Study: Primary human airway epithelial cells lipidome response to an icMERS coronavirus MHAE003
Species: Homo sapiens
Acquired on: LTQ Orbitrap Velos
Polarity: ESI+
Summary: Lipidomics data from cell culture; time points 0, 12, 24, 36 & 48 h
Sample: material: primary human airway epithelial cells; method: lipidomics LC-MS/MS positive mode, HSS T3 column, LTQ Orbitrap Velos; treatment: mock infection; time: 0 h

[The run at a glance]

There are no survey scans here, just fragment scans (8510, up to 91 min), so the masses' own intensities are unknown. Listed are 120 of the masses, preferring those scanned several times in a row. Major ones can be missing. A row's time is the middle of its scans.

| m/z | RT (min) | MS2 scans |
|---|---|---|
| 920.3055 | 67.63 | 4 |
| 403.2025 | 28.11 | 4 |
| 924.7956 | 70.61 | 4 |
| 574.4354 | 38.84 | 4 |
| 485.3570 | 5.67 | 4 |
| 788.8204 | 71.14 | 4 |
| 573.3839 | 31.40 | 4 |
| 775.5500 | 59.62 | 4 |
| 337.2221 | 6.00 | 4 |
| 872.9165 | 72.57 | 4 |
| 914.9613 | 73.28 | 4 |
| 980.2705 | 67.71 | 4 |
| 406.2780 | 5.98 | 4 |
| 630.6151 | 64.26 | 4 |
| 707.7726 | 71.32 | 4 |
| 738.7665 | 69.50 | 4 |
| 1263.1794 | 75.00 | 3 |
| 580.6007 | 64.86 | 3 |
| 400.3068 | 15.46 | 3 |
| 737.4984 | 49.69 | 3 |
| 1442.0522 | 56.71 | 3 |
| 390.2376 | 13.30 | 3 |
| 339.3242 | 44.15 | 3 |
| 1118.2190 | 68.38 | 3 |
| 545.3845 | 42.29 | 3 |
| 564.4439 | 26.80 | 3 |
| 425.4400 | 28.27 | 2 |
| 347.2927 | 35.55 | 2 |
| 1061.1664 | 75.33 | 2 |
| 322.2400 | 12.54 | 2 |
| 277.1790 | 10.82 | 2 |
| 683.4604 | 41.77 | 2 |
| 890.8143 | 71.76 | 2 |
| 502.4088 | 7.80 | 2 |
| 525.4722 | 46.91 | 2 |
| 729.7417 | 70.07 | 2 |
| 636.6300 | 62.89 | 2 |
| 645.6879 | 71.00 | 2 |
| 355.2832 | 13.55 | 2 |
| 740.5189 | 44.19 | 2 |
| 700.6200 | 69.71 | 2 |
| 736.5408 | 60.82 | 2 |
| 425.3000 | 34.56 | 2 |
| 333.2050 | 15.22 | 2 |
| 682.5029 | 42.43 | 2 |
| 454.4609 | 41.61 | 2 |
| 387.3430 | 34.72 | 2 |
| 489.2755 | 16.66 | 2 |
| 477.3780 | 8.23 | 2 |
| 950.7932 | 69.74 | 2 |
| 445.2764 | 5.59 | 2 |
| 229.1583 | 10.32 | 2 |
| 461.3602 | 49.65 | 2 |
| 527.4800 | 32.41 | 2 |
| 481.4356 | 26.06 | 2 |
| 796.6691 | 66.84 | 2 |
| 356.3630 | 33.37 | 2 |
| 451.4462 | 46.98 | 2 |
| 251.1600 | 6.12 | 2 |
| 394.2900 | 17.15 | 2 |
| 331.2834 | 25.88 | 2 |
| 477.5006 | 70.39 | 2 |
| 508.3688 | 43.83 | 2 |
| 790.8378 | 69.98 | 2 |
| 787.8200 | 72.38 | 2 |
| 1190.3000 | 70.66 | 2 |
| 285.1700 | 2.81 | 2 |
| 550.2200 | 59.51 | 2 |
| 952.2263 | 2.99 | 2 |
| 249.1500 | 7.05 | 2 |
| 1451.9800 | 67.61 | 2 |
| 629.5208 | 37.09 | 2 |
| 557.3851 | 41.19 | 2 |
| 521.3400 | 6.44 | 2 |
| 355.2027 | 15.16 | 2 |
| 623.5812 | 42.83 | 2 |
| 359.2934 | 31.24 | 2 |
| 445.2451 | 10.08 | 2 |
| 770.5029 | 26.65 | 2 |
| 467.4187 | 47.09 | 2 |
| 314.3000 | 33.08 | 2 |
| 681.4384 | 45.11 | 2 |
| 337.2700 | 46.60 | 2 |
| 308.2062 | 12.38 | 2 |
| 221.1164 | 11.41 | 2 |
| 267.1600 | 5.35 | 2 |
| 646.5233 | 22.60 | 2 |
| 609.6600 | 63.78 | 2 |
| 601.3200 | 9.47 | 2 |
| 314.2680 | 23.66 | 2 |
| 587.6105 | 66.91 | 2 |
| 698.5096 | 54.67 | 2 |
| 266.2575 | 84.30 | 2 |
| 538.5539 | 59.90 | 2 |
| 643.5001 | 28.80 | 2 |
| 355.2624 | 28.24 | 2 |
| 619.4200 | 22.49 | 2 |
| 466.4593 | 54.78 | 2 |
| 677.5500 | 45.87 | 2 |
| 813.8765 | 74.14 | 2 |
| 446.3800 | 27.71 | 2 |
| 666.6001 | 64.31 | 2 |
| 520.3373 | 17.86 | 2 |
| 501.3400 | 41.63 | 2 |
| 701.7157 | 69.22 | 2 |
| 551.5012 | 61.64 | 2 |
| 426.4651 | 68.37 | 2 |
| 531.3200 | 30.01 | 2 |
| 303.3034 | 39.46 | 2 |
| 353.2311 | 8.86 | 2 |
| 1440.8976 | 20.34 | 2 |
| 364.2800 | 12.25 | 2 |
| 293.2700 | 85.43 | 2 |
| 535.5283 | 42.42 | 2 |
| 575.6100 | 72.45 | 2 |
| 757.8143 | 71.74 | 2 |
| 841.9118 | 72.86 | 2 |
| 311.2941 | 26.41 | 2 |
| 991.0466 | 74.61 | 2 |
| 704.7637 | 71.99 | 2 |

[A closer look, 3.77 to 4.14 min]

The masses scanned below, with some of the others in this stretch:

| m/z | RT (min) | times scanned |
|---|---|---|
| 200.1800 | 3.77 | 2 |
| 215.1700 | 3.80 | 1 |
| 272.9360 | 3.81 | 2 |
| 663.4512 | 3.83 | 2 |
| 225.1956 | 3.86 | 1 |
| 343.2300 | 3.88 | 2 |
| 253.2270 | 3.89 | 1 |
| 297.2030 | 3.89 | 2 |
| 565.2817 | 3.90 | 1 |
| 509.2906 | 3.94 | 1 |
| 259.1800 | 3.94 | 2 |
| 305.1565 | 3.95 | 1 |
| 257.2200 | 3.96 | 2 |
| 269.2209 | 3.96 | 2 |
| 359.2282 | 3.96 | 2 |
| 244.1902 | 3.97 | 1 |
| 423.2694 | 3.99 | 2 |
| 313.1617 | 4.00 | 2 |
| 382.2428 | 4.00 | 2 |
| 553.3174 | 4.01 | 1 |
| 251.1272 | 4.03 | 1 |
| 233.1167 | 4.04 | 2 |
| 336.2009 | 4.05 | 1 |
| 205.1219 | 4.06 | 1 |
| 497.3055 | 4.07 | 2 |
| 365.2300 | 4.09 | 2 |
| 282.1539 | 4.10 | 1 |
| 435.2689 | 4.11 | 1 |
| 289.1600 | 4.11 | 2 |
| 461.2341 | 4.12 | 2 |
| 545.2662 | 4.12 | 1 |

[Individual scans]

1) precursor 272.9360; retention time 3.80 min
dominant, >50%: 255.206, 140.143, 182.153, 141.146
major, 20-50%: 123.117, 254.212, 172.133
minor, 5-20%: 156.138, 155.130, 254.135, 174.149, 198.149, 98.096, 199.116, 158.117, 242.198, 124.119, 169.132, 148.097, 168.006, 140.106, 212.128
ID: No confident formula. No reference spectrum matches.

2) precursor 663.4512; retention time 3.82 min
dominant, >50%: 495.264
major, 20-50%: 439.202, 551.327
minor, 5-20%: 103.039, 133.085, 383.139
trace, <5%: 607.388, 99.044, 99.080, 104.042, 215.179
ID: C42H63O4P, seen as [M+H]+. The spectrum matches Tris(2,4-di-tert-butylphenyl)phosphate, CC(C)(C)c1ccc(OP(=O)(Oc2ccc(C(C)(C)C)cc2C(C)(C)C)Oc2ccc(C(C)(C)C)cc2C(C)(C)C)c(C(C)(C)C)c1 (MSI level 2). A positional isomer or stereoisomer could give the same spectrum.
Annotated peaks:
- 607.388 C38H56O4P+ (C4H8 lost)
- 551.327 C34H48O4P+ (C8H16 lost)
- 495.264 C30H40O4P+ (C12H24 lost)
- 439.202 C26H32O4P+
- 383.139 C22H24O4P+

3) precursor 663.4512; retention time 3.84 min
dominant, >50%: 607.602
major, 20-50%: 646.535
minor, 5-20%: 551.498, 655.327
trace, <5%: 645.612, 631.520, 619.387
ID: The ion is C42H64O4P+. A better scan would help confirm this. Much of the strong signal is not assigned to this ion.

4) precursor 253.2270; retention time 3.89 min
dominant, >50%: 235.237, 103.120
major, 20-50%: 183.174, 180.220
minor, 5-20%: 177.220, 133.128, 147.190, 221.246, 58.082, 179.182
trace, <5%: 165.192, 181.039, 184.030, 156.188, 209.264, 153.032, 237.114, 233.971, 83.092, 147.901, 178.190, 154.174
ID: Tentative composition C15H29N2O+. A better scan would help confirm this. Much of the strong signal is not assigned to this ion.

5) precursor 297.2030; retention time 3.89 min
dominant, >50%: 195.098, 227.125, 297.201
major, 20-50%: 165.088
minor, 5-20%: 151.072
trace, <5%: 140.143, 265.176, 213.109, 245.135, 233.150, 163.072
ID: No confident formula. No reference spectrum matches.

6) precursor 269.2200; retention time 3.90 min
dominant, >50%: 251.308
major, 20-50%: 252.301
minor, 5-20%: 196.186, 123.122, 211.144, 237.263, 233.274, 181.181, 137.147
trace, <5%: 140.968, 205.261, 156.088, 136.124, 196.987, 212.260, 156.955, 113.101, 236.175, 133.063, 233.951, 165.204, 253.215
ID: Tentative composition C15H29N2O2+. A better scan would help confirm this. Much of the strong signal is not assigned to this ion.

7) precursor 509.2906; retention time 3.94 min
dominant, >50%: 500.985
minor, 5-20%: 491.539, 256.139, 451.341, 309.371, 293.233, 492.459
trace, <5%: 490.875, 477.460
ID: The ion is C22H46NaO11+. This ion alone may not settle the call.

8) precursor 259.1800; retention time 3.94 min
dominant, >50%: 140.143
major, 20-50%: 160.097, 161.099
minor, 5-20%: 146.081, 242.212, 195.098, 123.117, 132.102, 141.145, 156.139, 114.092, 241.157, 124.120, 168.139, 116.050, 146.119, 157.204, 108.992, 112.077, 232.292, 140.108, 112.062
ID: Tentative composition C16H23N2O+.

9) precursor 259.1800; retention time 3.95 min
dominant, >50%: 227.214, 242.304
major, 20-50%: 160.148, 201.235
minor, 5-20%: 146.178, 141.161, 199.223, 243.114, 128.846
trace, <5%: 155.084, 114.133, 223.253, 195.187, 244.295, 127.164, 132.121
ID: Tentative composition C16H23N2O+. A better scan would help confirm this. Much of the strong signal is not assigned to this ion.

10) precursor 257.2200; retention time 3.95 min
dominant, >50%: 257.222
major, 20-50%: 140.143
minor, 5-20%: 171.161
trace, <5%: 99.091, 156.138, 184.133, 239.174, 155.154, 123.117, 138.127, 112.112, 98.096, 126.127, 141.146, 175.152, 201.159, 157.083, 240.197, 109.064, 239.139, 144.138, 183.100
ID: C14H29N2O2+; most likely C14H28N2O2 as [M+H]+. No structure assigned.
Annotated peaks:
- 257.222 precursor
- 201.159 C10H21N2O2+ (C4H8 lost)
- 184.133 C10H18NO2+ (C4H11N lost)
- 156.138 C9H18NO+ (C5H11NO lost)
- 155.154 C9H19N2+ (C5H10O2 lost)
- 140.143 C9H18N+ (C5H11NO2 lost)
- 138.127 C9H16N+ (C5H13NO2 lost)
- 126.127 C8H16N+ (C6H13NO2 lost)
- 123.117 C9H15+ (C5H14N2O2 lost)
- 112.112 C7H14N+ (C7H15NO2 lost)
- 99.091 C5H11N2+ (C9H18O2 lost)
- 98.096 C6H12N+ (C8H17NO2 lost)

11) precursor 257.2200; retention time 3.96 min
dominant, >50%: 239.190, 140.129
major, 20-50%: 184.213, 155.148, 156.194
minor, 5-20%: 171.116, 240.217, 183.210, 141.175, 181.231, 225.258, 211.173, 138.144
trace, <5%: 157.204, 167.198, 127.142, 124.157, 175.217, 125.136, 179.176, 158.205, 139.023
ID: Tentative composition C14H29N2O2+. A better scan would help confirm this. Much of the strong signal is not assigned to this ion.

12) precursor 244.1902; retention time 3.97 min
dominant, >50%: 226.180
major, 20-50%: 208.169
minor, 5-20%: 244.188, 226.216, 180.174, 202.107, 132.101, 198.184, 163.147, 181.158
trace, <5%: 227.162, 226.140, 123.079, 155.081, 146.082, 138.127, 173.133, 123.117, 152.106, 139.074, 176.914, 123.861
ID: C13H26NO3+; most likely C13H25NO3 as [M+H]+. No structure assigned.
Structure candidates for C13H25NO3 [M+H]+, most likely first:
- 13-amino-13-oxotridecanoic acid, NC(=O)CCCCCCCCCCCC(=O)O (in silico) (0.08)
- N-Undecanoylglycine, CCCCCCCCCCC(=O)NCC(=O)O (0.05)
- NCCCC(=O)CCCCCCCCC(=O)O (in silico) (0.04)
- something else (0.83)
Annotated peaks:
- 244.188 precursor
- 227.162 C13H23O3+ (NH3 lost)
- 226.180 C13H24NO2+ (H2O lost)
- 208.169 C13H22NO+ (2 H2O lost)
- 198.184 C12H24NO+ (CH2O2 lost)
- 181.158 C12H21O+ (CH5NO2 lost)
- 180.174 C12H22N+ (CH2O2 + H2O lost)
- 163.147 C12H19+
- 132.101 C6H14NO2+ (C7H12O lost)

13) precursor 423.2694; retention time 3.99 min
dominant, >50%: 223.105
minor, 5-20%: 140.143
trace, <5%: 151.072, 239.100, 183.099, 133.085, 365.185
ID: Low-mass fragments fit 140.143 C9H18N+. Formula candidates: C19H39N2O8+ 0.09. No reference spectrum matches.

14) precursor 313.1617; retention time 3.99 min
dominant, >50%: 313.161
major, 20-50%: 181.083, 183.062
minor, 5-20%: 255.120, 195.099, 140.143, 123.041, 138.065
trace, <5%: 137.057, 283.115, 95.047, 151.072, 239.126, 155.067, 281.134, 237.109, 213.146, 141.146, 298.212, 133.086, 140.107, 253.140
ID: C14H26NaO6+; most likely C14H26O6 as [M+Na]+. No structure assigned.
Annotated peaks:
- 313.161 precursor
- 255.120 C11H20NaO5+ (C3H6O lost)
- 195.099 C9H16NaO3+ (C5H10O3 lost)
- 183.062 C7H12NaO4+ (C7H14O2 lost)
- 181.083 C8H14NaO3+ (C6H12O3 lost)
- 123.041 C5H8NaO2+ (C9H18O4 lost)

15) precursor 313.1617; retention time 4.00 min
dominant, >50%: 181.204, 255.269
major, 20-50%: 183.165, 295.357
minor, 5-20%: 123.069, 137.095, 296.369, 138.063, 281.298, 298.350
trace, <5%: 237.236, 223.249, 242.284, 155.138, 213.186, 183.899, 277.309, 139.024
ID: Tentative composition C14H26NaO6+. A better scan would help confirm this. Much of the strong signal is not assigned to this ion.

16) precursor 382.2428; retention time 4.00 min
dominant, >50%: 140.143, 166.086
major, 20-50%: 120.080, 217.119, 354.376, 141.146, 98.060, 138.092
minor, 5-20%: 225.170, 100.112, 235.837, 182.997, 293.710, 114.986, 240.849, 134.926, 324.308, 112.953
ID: Low-mass fragments fit 140.143 C9H18N+, 138.092 C8H12NO+, 120.080 C8H10N+, 100.112 C6H14N+. Often a marker: 120.080 (phenylalanine immonium); isomers are possible. No confident formula. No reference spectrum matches.

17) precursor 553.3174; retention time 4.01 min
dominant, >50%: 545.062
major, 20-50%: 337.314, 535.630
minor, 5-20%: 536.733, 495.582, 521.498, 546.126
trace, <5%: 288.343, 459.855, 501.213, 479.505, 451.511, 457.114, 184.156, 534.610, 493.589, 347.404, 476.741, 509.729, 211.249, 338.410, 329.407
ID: Tentative composition C24H50NaO12+. This ion alone may not settle the call.

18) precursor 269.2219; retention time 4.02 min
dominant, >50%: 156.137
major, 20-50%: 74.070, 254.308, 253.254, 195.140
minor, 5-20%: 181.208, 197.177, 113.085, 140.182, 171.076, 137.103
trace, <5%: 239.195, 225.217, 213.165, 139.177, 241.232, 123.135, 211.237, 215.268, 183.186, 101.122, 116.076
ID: Tentative composition C15H29N2O2+. A better scan would help confirm this. Much of the strong signal is not assigned to this ion.

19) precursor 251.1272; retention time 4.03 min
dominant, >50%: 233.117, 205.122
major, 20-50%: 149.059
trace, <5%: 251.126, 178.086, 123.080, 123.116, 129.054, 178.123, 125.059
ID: C14H19O4+; most likely C14H18O4 as [M+H]+. No structure assigned. Class: Organooxygen compounds.
Structure candidates for C14H18O4 [M+H]+, most likely first:
- 5-(4-ethoxyphenyl)-3-methyl-5-oxopentanoic acid, CCOc1ccc(C(=O)CC(C)CC(=O)O)cc1 (0.22)
- 6-(4-ethoxyphenyl)-6-oxohexanoic acid, CCOc1ccc(C(=O)CCCCC(=O)O)cc1 (0.17)
- something else (0.61)
Annotated peaks:
- 251.126 precursor
- 233.117 C14H17O3+ (H2O lost)
- 205.122 C13H17O2+ (CH2O2 lost)
- 149.059 C9H9O2+ (C5H10O2 lost)

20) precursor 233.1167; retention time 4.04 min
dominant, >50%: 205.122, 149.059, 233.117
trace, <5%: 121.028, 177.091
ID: Elutes with scan 19, and the two masses fit one molecule, C14H18O4, as [M+H]+ there and [M+H-H2O]+ here. So this ion is probably C14H17O3+.
Annotated peaks:
- 233.117 precursor
- 205.122 C13H17O2+ (CO lost)
- 149.059 C9H9O2+ (C5H8O lost)
- 121.028 C7H5O2+ (C7H12O lost)

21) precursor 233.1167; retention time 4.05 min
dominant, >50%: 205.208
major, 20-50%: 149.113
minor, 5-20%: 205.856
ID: Appears at about the same time as scan 19, and together they fit one molecule, C14H18O4, as [M+H]+ there and [M+H-H2O]+ here. So this ion is probably C14H17O3+.

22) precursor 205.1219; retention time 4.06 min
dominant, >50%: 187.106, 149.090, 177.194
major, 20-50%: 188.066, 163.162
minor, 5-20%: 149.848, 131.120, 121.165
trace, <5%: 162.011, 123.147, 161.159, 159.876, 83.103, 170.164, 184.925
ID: Tentative composition C13H17O2+. A better scan would help confirm this. Much of the strong signal is not assigned to this ion.

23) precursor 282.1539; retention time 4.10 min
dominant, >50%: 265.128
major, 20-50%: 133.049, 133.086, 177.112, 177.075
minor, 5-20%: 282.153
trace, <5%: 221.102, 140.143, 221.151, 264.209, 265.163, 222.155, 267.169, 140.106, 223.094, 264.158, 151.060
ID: Tentatively 1,3,6,9,12,15-hexaoxacycloheptadecan-2-one, O=C1OCCOCCOCCOCCOCCO1 (C11H20O7, [M+NH4]+).
Structure candidates for C11H20O7 [M+NH4]+, most likely first:
- 1,3,6,9,12,15-hexaoxacycloheptadecan-2-one, O=C1OCCOCCOCCOCCOCCO1 (0.69)
- 1,3,6,9,12,15-hexaoxacycloheptadecan-4-one, O=C1COCCOCCOCCOCCOCO1 (0.03)
- something else (0.28)
Annotated peaks:
- 282.153 precursor
- 265.128 C11H21O7+ (NH3 lost)
- 177.112 C8H17O4+ (C3H7NO3 lost)
- 177.075 C7H13O5+ (C4H11NO2 lost)
- 133.086 C6H13O3+ (C5H11NO4 lost)
- 133.049 C5H9O4+ (C6H15NO3 lost)

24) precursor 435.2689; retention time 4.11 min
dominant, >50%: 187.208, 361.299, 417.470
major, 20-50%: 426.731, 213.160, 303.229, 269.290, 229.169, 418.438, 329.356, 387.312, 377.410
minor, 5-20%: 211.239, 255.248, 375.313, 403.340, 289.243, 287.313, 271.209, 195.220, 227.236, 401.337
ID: Neutral losses: C5H8O4 to 303.229. No confident formula. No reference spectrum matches.

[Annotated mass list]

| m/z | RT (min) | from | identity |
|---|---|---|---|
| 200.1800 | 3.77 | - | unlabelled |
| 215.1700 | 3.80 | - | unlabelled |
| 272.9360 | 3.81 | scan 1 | unlabelled |
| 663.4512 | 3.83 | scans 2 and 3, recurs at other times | putatively Tris(2,4-di-tert-butylphenyl)phosphate, C42H63O4P [M+H]+, usually a lab contaminant (perhaps background, or a peak's tail) |
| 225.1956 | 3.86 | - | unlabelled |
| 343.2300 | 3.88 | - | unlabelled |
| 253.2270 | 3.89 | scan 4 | tentatively C15H29N2O+ (the spectrum may be mixed) |
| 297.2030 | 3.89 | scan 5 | unlabelled |
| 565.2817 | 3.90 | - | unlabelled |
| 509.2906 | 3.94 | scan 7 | probably C22H46NaO11+ |
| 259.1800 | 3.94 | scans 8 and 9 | tentatively C16H23N2O+ |
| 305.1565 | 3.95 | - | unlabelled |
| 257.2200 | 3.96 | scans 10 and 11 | probably C14H28N2O2 [M+H]+ |
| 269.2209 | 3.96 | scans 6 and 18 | tentatively C15H29N2O2+ (the spectrum may be mixed) |
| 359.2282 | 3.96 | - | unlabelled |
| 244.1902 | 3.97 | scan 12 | probably C13H25NO3 [M+H]+ |
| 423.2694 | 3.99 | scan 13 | unlabelled |
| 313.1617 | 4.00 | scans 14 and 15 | probably C14H26O6 [M+Na]+ |
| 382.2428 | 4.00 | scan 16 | unlabelled |
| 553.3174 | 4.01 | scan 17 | tentatively C24H50NaO12+ |
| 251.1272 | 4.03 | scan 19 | probably C14H18O4 [M+H]+ |
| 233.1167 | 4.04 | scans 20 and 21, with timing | probably [M+H-H2O]+ of the molecule that gives 251.1272 (C14H18O4) |
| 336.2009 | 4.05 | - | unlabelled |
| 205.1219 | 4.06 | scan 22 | tentatively C13H17O2+ (the spectrum may be mixed) |
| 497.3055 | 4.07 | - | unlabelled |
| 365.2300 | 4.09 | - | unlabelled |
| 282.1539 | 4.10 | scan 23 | tentatively 1,3,6,9,12,15-hexaoxacycloheptadecan-2-one, C11H20O7 [M+NH4]+, usually a lab contaminant |
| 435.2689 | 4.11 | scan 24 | unlabelled |
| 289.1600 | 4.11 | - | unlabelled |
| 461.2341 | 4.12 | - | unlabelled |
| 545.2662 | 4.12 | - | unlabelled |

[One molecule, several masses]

- At 4.03 min, 2 masses probably come from one molecule, C14H18O4: 251.1272 [M+H]+ and 233.1167 [M+H-H2O]+.